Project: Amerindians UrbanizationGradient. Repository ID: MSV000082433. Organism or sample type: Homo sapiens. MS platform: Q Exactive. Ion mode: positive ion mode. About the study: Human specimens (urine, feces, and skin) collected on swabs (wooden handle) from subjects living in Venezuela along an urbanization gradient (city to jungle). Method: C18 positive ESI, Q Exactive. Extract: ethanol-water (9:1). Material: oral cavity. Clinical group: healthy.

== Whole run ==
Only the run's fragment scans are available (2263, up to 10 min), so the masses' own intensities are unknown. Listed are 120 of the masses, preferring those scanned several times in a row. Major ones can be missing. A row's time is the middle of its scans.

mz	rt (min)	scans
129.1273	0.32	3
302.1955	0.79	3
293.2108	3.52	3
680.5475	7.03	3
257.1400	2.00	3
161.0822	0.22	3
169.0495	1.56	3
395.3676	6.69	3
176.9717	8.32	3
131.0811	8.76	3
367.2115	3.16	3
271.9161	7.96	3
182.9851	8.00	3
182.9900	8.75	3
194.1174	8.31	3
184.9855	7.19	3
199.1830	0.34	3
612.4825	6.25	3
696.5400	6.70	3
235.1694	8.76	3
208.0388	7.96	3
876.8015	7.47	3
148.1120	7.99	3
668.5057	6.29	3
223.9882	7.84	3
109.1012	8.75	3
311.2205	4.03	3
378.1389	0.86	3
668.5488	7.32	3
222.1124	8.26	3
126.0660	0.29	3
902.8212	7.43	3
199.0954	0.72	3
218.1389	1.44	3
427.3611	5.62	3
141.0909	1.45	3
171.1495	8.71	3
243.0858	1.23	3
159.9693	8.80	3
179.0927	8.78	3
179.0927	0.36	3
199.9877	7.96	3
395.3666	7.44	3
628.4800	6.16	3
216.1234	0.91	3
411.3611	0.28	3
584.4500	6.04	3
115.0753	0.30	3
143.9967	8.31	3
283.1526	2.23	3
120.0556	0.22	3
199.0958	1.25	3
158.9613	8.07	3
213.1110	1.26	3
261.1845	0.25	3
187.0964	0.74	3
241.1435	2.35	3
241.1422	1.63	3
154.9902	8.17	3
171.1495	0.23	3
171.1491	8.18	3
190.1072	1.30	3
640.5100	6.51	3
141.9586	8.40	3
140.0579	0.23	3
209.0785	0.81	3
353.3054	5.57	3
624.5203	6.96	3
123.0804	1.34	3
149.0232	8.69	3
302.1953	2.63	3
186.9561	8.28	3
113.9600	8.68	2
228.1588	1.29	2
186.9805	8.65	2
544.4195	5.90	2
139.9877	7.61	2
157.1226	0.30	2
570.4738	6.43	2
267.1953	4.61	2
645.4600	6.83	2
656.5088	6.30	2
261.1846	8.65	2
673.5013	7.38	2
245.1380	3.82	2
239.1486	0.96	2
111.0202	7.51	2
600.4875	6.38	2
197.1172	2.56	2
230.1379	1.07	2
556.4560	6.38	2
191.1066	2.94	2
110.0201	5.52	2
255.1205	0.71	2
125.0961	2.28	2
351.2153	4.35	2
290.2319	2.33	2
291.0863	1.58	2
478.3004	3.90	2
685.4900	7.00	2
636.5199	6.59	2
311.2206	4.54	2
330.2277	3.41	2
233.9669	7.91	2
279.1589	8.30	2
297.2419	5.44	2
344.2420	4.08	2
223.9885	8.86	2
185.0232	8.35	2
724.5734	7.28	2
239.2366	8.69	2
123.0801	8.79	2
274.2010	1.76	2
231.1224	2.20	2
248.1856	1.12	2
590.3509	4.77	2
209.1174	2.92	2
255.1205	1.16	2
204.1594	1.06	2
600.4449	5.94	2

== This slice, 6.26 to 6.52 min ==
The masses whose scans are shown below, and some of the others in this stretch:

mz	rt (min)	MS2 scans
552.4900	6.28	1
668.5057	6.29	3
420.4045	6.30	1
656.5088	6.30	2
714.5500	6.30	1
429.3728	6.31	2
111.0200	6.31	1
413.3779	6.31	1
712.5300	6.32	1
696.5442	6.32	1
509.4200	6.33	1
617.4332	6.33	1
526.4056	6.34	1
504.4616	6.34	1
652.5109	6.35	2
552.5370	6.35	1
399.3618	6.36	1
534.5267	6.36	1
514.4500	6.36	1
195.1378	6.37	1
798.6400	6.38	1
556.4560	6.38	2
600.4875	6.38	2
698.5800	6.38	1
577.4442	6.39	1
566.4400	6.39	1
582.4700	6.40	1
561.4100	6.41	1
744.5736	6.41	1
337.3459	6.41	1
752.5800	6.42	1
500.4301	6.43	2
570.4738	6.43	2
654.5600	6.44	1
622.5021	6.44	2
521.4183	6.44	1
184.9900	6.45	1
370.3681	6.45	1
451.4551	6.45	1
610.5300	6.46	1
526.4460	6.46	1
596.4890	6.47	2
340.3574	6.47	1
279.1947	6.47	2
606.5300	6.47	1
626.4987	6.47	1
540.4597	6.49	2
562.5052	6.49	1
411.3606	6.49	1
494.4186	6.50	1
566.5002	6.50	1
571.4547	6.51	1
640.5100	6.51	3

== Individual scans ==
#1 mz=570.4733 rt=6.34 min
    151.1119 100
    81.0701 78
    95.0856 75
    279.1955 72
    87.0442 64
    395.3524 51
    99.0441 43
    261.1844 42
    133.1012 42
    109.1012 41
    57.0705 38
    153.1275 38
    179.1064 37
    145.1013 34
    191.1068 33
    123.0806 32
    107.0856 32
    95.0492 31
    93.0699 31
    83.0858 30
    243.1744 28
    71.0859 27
Best ion formula, uncertain: C33H64NO6+.
Assigned peaks:
  m/z 57.0705 C4H9+
  m/z 71.0859 C5H11+
  m/z 81.0701 C6H9+
  m/z 83.0858 C6H11+
  m/z 87.0442 C4H7O2+
  m/z 93.0699 C7H9+
  m/z 95.0492 C6H7O+
  m/z 95.0856 C7H11+
  m/z 99.0441 C5H7O2+
  m/z 107.0856 C8H11+
  m/z 109.1012 C8H13+
  m/z 145.1013 C11H13+
  m/z 151.1119 C10H15O+
  m/z 153.1275 C10H17O+
  m/z 179.1064 C11H15O2+
  m/z 191.1068 C12H15O2+
  m/z 243.1744 C17H23O+
  m/z 261.1844 C17H25O2+
  m/z 279.1955 C17H27O3+
  m/z 395.3524 C25H47O3+ loss of C8H17NO3

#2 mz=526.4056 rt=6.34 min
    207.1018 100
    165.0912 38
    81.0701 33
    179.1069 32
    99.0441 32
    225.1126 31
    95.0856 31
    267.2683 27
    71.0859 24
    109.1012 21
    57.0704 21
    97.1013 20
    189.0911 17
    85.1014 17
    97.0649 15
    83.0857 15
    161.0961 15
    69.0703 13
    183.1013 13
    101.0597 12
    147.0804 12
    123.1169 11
Low-mass fragments fit 123.1169 C9H15+, 109.1012 C8H13+, 97.1013 C7H13+, 95.0856 C7H11+, 85.1014 C6H13+, 83.0857 C6H11+, 81.0701 C6H9+, 71.0859 C5H11+, 69.0703 C5H9+, 57.0704 C4H9+. No confident formula. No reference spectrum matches.

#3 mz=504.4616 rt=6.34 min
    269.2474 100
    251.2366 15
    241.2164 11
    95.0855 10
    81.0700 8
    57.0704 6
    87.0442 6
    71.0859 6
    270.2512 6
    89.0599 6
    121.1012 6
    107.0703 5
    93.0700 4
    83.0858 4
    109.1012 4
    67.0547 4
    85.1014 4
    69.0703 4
Tentative formulas, best first: C29H62NO5+, score 0.78. The first would be C29H58O5 as [M+NH4]+. Assuming C29H62NO5+: peaks explained: 269.2474 C17H33O2+, 251.2366 C17H31O+, 241.2164 C15H29O2+, 107.0703 C4H11O3+, 95.0855 C7H11+, 93.0700 C7H9+, 87.0442 C4H7O2+, 83.0858 C6H11+, 81.0700 C6H9+, 71.0859 C5H11+, 57.0704 C4H9+. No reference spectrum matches.

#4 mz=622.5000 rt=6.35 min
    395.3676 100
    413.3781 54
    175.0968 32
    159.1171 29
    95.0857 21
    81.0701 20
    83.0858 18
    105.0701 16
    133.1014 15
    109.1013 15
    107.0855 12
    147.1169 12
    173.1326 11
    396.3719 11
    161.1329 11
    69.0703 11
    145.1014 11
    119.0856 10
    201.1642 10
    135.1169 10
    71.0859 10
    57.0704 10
Low-mass fragments fit 173.1326 C13H17+, 161.1329 C12H17+, 159.1171 C12H15+, 147.1169 C11H15+, 145.1014 C11H13+, 135.1169 C10H15+, 119.0856 C9H11+, 109.1013 C8H13+, 107.0855 C8H11+, 105.0701 C8H9+, 95.0857 C7H11+, 83.0858 C6H11+, 81.0701 C6H9+, 71.0859 C5H11+, 69.0703 C5H9+, 57.0704 C4H9+. No confident formula. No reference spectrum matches.

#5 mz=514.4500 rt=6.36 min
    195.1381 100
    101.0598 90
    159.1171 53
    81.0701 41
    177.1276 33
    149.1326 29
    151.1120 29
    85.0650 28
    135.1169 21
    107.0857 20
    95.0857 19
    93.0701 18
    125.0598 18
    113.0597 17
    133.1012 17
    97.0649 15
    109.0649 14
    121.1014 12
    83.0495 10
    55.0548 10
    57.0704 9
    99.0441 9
Low-mass fragments fit 159.1171 C12H15+, 149.1326 C11H17+, 135.1169 C10H15+, 107.0857 C8H11+, 95.0857 C7H11+, 93.0701 C7H9+, 83.0495 C5H7O+, 81.0701 C6H9+, 57.0704 C4H9+, 55.0548 C4H7+. No confident formula. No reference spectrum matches.

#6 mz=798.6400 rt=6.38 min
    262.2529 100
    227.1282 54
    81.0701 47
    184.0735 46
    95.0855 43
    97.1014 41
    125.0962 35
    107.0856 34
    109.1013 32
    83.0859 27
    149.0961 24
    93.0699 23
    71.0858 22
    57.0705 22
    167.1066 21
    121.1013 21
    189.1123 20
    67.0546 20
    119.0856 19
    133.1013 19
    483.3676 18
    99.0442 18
Low-mass fragments fit 119.0856 C9H11+, 109.1013 C8H13+, 107.0856 C8H11+, 97.1014 C7H13+, 95.0855 C7H11+, 93.0699 C7H9+, 83.0859 C6H11+, 81.0701 C6H9+, 71.0858 C5H11+, 67.0546 C5H7+, 57.0705 C4H9+. No confident formula. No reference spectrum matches.

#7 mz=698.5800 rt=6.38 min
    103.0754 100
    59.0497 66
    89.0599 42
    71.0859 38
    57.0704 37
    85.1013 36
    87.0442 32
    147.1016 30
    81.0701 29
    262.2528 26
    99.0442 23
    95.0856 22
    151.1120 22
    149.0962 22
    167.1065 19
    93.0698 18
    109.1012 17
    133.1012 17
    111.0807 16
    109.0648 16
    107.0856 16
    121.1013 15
Best ion formula, uncertain: C37H80NO10+.
Assigned peaks:
  m/z 57.0704 C4H9+
  m/z 59.0497 C3H7O+
  m/z 71.0859 C5H11+
  m/z 81.0701 C6H9+
  m/z 85.1013 C6H13+
  m/z 87.0442 C4H7O2+
  m/z 93.0698 C7H9+
  m/z 95.0856 C7H11+
  m/z 99.0442 C5H7O2+
  m/z 103.0754 C5H11O2+
  m/z 107.0856 C8H11+
  m/z 109.0648 C7H9O+
  m/z 109.1012 C8H13+
  m/z 111.0807 C7H11O+
  m/z 147.1016 C7H15O3+
  m/z 151.1120 C10H15O+
  m/z 167.1065 C10H15O2+
  m/z 262.2528 C18H32N+

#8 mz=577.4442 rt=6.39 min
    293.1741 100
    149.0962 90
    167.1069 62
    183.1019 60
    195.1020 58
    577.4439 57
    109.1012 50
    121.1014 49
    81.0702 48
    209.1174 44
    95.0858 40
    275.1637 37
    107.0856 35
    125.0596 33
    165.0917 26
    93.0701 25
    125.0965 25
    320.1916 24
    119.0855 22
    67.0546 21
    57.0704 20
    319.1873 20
Low-mass fragments fit 119.0855 C9H11+, 109.1012 C8H13+, 107.0856 C8H11+, 95.0858 C7H11+, 93.0701 C7H9+, 81.0702 C6H9+, 67.0546 C5H7+, 57.0704 C4H9+. Tentative formulas, best first: C35H61O6+, score 0.49. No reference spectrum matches.

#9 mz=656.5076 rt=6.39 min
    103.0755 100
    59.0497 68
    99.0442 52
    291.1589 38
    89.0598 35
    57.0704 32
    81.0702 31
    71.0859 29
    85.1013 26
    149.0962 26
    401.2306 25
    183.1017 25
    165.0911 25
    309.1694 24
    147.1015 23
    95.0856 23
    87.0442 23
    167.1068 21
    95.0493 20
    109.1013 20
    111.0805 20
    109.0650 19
Tentatively Squamostatin-A, CCCCCCC(O)CCCC(O)C1CCC(C(O)CCC(O)C2CCC(CCCCCCCCCC3=CC(C)OC3=O)O2)O1 or a related isomer (C37H66O8, [M+NH4]+). Likely class: Fatty Acyls.
Assigned peaks:
  m/z 57.0704 C4H9+
  m/z 59.0497 C3H7O+
  m/z 71.0859 C5H11+
  m/z 81.0702 C6H9+
  m/z 85.1013 C6H13+
  m/z 87.0442 C4H7O2+
  m/z 95.0493 C6H7O+
  m/z 95.0856 C7H11+
  m/z 99.0442 C5H7O2+
  m/z 103.0755 C5H11O2+
  m/z 109.0650 C7H9O+
  m/z 109.1013 C8H13+
  m/z 111.0805 C7H11O+
  m/z 147.1015 C7H15O3+
  m/z 165.0911 C10H13O2+
  m/z 167.1068 C10H15O2+
  m/z 183.1017 C10H15O3+
  m/z 291.1589 C17H23O4+
  m/z 309.1694 C17H25O5+

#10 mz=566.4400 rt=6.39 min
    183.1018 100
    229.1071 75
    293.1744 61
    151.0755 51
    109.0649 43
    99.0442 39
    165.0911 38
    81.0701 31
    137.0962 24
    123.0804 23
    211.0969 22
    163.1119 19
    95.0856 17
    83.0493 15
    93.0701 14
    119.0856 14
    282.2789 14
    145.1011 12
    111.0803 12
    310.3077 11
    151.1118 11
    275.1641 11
Best ion formula, uncertain: C33H60NO6+. Another ion of the same compound would help confirm this.
Assigned peaks:
  m/z 81.0701 C6H9+
  m/z 83.0493 C5H7O+
  m/z 93.0701 C7H9+
  m/z 95.0856 C7H11+
  m/z 99.0442 C5H7O2+
  m/z 109.0649 C7H9O+
  m/z 111.0803 C7H11O+
  m/z 119.0856 C9H11+
  m/z 137.0962 C9H13O+
  m/z 145.1011 C11H13+
  m/z 151.0755 C9H11O2+
  m/z 151.1118 C10H15O+
  m/z 163.1119 C11H15O+
  m/z 165.0911 C10H13O2+
  m/z 183.1018 C10H15O3+
  m/z 211.0969 C11H15O4+
  m/z 229.1071 C11H17O5+
  m/z 275.1641 C17H23O3+
  m/z 282.2789 C18H36NO+
  m/z 293.1744 C17H25O4+

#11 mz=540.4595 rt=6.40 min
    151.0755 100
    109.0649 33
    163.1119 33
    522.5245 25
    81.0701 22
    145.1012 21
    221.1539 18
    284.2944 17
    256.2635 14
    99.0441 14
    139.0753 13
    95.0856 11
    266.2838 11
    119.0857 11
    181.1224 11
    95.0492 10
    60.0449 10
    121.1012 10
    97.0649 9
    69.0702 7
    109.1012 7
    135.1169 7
Low-mass fragments fit 145.1012 C11H13+, 135.1169 C10H15+, 119.0857 C9H11+, 109.1012 C8H13+, 95.0856 C7H11+, 81.0701 C6H9+, 69.0702 C5H9+, 60.0449 C2H6NO+. Tentative formulas, best first: C32H62NO5+, score 0.33. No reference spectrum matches.

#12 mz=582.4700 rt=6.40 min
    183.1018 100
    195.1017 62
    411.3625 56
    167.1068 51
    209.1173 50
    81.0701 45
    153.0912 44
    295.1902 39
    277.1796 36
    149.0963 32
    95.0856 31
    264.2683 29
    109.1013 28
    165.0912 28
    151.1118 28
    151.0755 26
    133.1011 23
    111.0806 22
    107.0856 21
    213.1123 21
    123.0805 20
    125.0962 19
Low-mass fragments fit 109.1013 C8H13+, 107.0856 C8H11+, 95.0856 C7H11+, 81.0701 C6H9+. Tentative formulas, best first: C34H64NO6+, score 0.20. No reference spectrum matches.

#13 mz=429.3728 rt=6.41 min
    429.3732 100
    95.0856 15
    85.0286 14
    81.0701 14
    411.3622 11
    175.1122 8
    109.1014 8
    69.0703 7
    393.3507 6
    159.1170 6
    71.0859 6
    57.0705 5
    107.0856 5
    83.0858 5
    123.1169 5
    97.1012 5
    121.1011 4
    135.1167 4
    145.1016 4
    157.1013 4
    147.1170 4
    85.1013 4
Tentatively CCC(CCC(C)C1CCC2C3C(=O)C=C4CC(O)CCC4(C)C3CCC12C)C(C)C or a related isomer (C29H48O2, [M+H]+). Likely class: Steroids and steroid derivatives.
Assigned peaks:
  m/z 57.0705 C4H9+
  m/z 69.0703 C5H9+
  m/z 71.0859 C5H11+
  m/z 81.0701 C6H9+
  m/z 83.0858 C6H11+
  m/z 85.0286 C4H5O2+
  m/z 85.1013 C6H13+
  m/z 95.0856 C7H11+
  m/z 97.1012 C7H13+
  m/z 107.0856 C8H11+
  m/z 109.1014 C8H13+
  m/z 123.1169 C9H15+
  m/z 135.1167 C10H15+
  m/z 145.1016 C11H13+
  m/z 147.1170 C11H15+
  m/z 157.1013 C12H13+
  m/z 159.1170 C12H15+
  m/z 175.1122 C12H15O+
  m/z 393.3507 C29H45+ loss of 2 H2O
  m/z 411.3622 C29H47O+ loss of H2O
  m/z 429.3732 C29H49O2+ precursor
Candidates for C29H48O2 [M+H]+, with the chance of each:
  CCC(CCC(C)C1CCC2C3C(=O)C=C4CC(O)CCC4(C)C3CCC12C)C(C)C 39%
  Stigmastane-3,6-dione, CCC(CCC(C)C1CCC2C3CC(=O)C4CC(=O)CCC4(C)C3CCC12C)C(C)C 8%
  CCC(CCC(C)C1CCC2C3C(C=O)=C4CC(O)CCC4(C)C3CCC12C)C(C)C 4%
  CCC(CCC(C)C1CCC2C3C(=O)C(=O)C4CCCCC4(C)C3CCC12C)C(C)C 3%
  not listed 46%

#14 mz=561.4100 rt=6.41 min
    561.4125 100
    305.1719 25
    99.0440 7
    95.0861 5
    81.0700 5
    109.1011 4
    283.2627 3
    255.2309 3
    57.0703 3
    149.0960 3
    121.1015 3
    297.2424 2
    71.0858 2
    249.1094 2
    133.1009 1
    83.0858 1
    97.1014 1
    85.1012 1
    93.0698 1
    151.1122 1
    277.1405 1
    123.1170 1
Best ion formula, uncertain: C32H58NaO6+. A better scan would help confirm this.
Assigned peaks:
  m/z 57.0703 C4H9+
  m/z 71.0858 C5H11+
  m/z 81.0700 C6H9+
  m/z 83.0858 C6H11+
  m/z 85.1012 C6H13+
  m/z 93.0698 C7H9+
  m/z 95.0861 C7H11+
  m/z 97.1014 C7H13+
  m/z 99.0440 C5H7O2+
  m/z 109.1011 C8H13+
  m/z 123.1170 C9H15+
  m/z 151.1122 C10H15O+
  m/z 249.1094 C12H18NaO4+
  m/z 255.2309 C16H31O2+
  m/z 277.1405 C14H22NaO4+
  m/z 283.2627 C18H35O2+
  m/z 297.2424 C18H33O3+
  m/z 305.1719 C16H26NaO4+
  m/z 561.4125 C32H58NaO6+ precursor

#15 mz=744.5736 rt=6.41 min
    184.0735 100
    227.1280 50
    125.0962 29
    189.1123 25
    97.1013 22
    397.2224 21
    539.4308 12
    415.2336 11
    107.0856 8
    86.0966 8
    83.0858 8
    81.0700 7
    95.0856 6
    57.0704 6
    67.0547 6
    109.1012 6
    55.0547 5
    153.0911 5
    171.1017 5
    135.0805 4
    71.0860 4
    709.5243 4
Low-mass fragments fit 109.1012 C8H13+, 107.0856 C8H11+, 97.1013 C7H13+, 95.0856 C7H11+, 86.0966 C5H12N+, 83.0858 C6H11+, 81.0700 C6H9+, 67.0547 C5H7+, 57.0704 C4H9+, 55.0547 C4H7+. No confident formula. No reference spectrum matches.

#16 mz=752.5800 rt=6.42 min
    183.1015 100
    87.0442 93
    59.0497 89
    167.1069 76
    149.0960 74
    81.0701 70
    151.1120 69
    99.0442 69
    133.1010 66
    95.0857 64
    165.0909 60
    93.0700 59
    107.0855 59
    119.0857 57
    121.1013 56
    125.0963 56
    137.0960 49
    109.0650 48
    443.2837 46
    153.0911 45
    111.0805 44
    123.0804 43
Low-mass fragments fit 119.0857 C9H11+, 107.0855 C8H11+, 95.0857 C7H11+, 93.0700 C7H9+, 87.0442 C4H7O2+, 81.0701 C6H9+, 59.0497 C3H7O+. Tentative formulas, best first: C47H78NO6+, score 0.28. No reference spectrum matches.

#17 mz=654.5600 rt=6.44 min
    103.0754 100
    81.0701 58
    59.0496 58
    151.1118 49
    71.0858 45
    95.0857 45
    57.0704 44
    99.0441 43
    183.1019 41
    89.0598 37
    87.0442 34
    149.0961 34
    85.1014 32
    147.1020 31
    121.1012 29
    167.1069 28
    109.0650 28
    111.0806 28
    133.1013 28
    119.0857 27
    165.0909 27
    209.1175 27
Low-mass fragments fit 147.1020 C7H15O3+, 119.0857 C9H11+, 95.0857 C7H11+, 89.0598 C4H9O2+, 87.0442 C4H7O2+, 85.1014 C6H13+, 81.0701 C6H9+, 71.0858 C5H11+, 59.0496 C3H7O+, 57.0704 C4H9+. Commonly read as 89.0598 (polyethylene glycol unit), though other structures fit. No confident formula. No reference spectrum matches.

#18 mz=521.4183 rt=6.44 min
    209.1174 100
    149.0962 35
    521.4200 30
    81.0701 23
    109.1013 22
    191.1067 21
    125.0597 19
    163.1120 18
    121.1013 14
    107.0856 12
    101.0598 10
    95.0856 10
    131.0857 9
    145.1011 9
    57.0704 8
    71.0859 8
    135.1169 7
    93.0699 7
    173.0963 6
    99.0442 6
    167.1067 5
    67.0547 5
Tentative formulas, best first: C32H57O5+, score 0.56. Assuming C32H57O5+: fragments: 209.1174 C12H17O3+, 191.1067 C12H15O2+, 173.0963 C12H13O+, 167.1067 C10H15O2+, 163.1120 C11H15O+, 145.1011 C11H13+, 135.1169 C10H15+, 131.0857 C10H11+, 125.0597 C7H9O2+, 109.1013 C8H13+, 107.0856 C8H11+, 101.0598 C5H9O2+, 99.0442 C5H7O2+, 95.0856 C7H11+, 93.0699 C7H9+, 81.0701 C6H9+, 71.0859 C5H11+, 67.0547 C5H7+, 57.0704 C4H9+. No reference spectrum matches.

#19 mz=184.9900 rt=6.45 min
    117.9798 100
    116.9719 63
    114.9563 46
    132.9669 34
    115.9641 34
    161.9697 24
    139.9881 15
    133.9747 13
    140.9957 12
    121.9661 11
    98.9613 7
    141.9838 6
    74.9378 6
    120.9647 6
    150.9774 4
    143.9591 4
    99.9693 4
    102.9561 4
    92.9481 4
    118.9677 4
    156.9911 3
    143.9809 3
Reads as inorganic or metal-containing ion.

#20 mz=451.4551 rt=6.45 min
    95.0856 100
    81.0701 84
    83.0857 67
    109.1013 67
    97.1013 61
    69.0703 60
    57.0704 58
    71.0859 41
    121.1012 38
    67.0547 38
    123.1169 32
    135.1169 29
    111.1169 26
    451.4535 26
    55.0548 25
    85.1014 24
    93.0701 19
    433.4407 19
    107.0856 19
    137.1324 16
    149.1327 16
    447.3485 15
Low-mass fragments fit 149.1327 C11H17+, 137.1324 C10H17+, 135.1169 C10H15+, 123.1169 C9H15+, 111.1169 C8H15+, 109.1013 C8H13+, 107.0856 C8H11+, 97.1013 C7H13+, 95.0856 C7H11+, 93.0701 C7H9+, 85.1014 C6H13+, 83.0857 C6H11+, 81.0701 C6H9+, 71.0859 C5H11+, 69.0703 C5H9+, 67.0547 C5H7+, 57.0704 C4H9+, 55.0548 C4H7+. No confident formula. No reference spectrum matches.

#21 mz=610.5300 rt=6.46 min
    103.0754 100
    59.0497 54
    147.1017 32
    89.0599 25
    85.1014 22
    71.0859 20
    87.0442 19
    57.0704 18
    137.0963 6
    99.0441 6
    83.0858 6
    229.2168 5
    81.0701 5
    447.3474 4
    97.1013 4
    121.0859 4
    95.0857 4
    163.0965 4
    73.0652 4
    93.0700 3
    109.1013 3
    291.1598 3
Low-mass fragments fit 89.0599 C4H9O2+, 87.0442 C4H7O2+, 85.1014 C6H13+, 83.0858 C6H11+, 81.0701 C6H9+, 71.0859 C5H11+, 59.0497 C3H7O+, 57.0704 C4H9+. Commonly read as 89.0599 (polyethylene glycol unit), though other structures fit. No confident formula. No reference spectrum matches.

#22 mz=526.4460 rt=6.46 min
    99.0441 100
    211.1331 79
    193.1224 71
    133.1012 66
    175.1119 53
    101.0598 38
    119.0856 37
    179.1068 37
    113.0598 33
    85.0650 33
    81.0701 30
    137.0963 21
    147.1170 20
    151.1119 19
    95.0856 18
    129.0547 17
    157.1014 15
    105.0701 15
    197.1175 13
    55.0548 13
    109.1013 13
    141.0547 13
Tentative formulas, best first: C31H60NO5+, score 0.84. Assuming C31H60NO5+: fragment formulas: 211.1331 C12H19O3+, 197.1175 C11H17O3+, 193.1224 C12H17O2+, 179.1068 C11H15O2+, 175.1119 C12H15O+, 157.1014 C12H13+, 151.1119 C10H15O+, 147.1170 C11H15+, 141.0547 C7H9O3+, 137.0963 C9H13O+, 129.0547 C6H9O3+, 119.0856 C9H11+, 113.0598 C6H9O2+, 109.1013 C8H13+, 105.0701 C8H9+, 101.0598 C5H9O2+, 99.0441 C5H7O2+, 95.0856 C7H11+, 85.0650 C5H9O+, 81.0701 C6H9+, 55.0548 C4H7+. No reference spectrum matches.

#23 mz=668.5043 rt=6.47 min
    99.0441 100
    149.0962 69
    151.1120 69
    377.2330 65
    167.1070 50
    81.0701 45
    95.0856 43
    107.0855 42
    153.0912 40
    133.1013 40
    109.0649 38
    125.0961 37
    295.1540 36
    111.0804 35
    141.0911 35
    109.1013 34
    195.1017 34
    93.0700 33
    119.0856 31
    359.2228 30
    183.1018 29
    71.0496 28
Low-mass fragments fit 119.0856 C9H11+, 109.1013 C8H13+, 107.0855 C8H11+, 95.0856 C7H11+, 93.0700 C7H9+, 81.0701 C6H9+, 71.0496 C4H7O+. Tentative formulas, best first: C45H66NO3+, score 0.23. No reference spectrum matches.

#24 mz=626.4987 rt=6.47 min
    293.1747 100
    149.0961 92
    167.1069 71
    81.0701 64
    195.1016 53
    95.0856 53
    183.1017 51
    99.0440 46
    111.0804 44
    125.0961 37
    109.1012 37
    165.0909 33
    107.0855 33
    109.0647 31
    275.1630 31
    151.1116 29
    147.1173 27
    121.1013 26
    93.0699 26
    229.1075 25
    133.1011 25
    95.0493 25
Best ion formula, uncertain: C36H68NO7+.
Assigned peaks:
  m/z 81.0701 C6H9+
  m/z 93.0699 C7H9+
  m/z 95.0493 C6H7O+
  m/z 95.0856 C7H11+
  m/z 99.0440 C5H7O2+
  m/z 107.0855 C8H11+
  m/z 109.0647 C7H9O+
  m/z 109.1012 C8H13+
  m/z 111.0804 C7H11O+
  m/z 147.1173 C11H15+
  m/z 151.1116 C10H15O+
  m/z 165.0909 C10H13O2+
  m/z 167.1069 C10H15O2+
  m/z 183.1017 C10H15O3+
  m/z 195.1016 C11H15O3+
  m/z 229.1075 C11H17O5+
  m/z 275.1630 C17H23O3+
  m/z 293.1747 C17H25O4+

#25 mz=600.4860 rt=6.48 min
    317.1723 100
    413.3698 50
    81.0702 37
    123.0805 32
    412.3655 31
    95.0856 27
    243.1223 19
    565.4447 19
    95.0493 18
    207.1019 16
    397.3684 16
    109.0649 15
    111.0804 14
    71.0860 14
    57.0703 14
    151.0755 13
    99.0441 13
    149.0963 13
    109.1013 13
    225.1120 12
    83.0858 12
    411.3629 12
C34H66NO7+; most likely C34H62O7 as [M+NH4]+. No structure assigned. A better scan would help confirm this.
Assigned peaks:
  m/z 57.0703 C4H9+
  m/z 71.0860 C5H11+
  m/z 81.0702 C6H9+
  m/z 83.0858 C6H11+
  m/z 95.0493 C6H7O+
  m/z 95.0856 C7H11+
  m/z 99.0441 C5H7O2+
  m/z 109.0649 C7H9O+
  m/z 109.1013 C8H13+
  m/z 111.0804 C7H11O+
  m/z 151.0755 C9H11O2+
  m/z 207.1019 C12H15O3+
  m/z 225.1120 C12H17O4+
  m/z 243.1223 C12H19O5+
  m/z 397.3684 C25H49O3+
  m/z 565.4447 C34H61O6+ loss of H2O + NH3

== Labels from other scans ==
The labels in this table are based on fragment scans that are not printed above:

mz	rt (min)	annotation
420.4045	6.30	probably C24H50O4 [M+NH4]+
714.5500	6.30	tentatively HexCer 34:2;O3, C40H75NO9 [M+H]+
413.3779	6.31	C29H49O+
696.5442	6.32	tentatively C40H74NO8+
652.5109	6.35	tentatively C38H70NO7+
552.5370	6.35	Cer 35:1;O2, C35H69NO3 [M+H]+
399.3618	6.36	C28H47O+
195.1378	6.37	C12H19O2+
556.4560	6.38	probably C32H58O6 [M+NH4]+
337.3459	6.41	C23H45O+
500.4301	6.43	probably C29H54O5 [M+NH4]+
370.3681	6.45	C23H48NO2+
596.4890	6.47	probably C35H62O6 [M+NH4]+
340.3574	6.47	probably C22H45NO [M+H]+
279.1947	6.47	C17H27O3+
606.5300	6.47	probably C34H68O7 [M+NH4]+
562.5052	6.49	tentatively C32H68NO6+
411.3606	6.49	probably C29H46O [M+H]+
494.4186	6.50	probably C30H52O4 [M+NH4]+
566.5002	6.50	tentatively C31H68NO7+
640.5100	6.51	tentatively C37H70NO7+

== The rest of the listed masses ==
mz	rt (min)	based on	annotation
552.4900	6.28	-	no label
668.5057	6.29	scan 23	no label
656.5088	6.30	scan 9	tentatively Squamostatin-A or an isomer, C37H66O8 [M+NH4]+
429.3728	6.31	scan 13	tentatively CCC(CCC(C)C1CCC2C3C(=O)C=C4CC(O)CCC4(C)C3CCC12C)C(C)C or an isomer, C29H48O2 [M+H]+
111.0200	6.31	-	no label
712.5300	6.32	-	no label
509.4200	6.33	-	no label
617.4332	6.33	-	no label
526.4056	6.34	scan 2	no label
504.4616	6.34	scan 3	no label
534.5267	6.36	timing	probably [M+H-H2O]+ of the molecule that gives 552.5370 (Cer 35:1;O2)
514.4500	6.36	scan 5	no label
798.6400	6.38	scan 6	no label
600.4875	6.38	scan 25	probably C34H62O7 [M+NH4]+
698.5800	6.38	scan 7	tentatively C37H80NO10+
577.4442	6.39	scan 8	no label
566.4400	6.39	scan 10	tentatively C33H60NO6+
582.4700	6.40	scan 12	no label
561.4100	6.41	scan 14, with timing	probably [M+Na]+ of the molecule that gives 556.4560 (C32H58O6)
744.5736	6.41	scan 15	no label
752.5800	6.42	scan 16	no label
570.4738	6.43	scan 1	tentatively C33H64NO6+
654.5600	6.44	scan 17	no label
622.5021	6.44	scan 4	no label
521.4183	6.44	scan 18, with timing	probably [M+H-H2O]+ of the molecule that gives 556.4560 (C32H58O6)
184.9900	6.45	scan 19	probably an inorganic or metal-containing ion
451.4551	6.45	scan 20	no label
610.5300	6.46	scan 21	no label
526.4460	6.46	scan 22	no label
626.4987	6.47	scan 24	tentatively C36H68NO7+
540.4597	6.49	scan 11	no label
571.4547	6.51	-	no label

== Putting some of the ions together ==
- At 6.35 min, 2 masses probably come from one molecule, Cer 35:1;O2 (C35H69NO3): 552.5370 [M+H]+ and 534.5267 [M+H-H2O]+.
- At 6.38 min, 3 masses probably come from one molecule, C32H58O6: 556.4560 [M+NH4]+, 561.4100 [M+Na]+ and 521.4183 [M+H-H2O]+.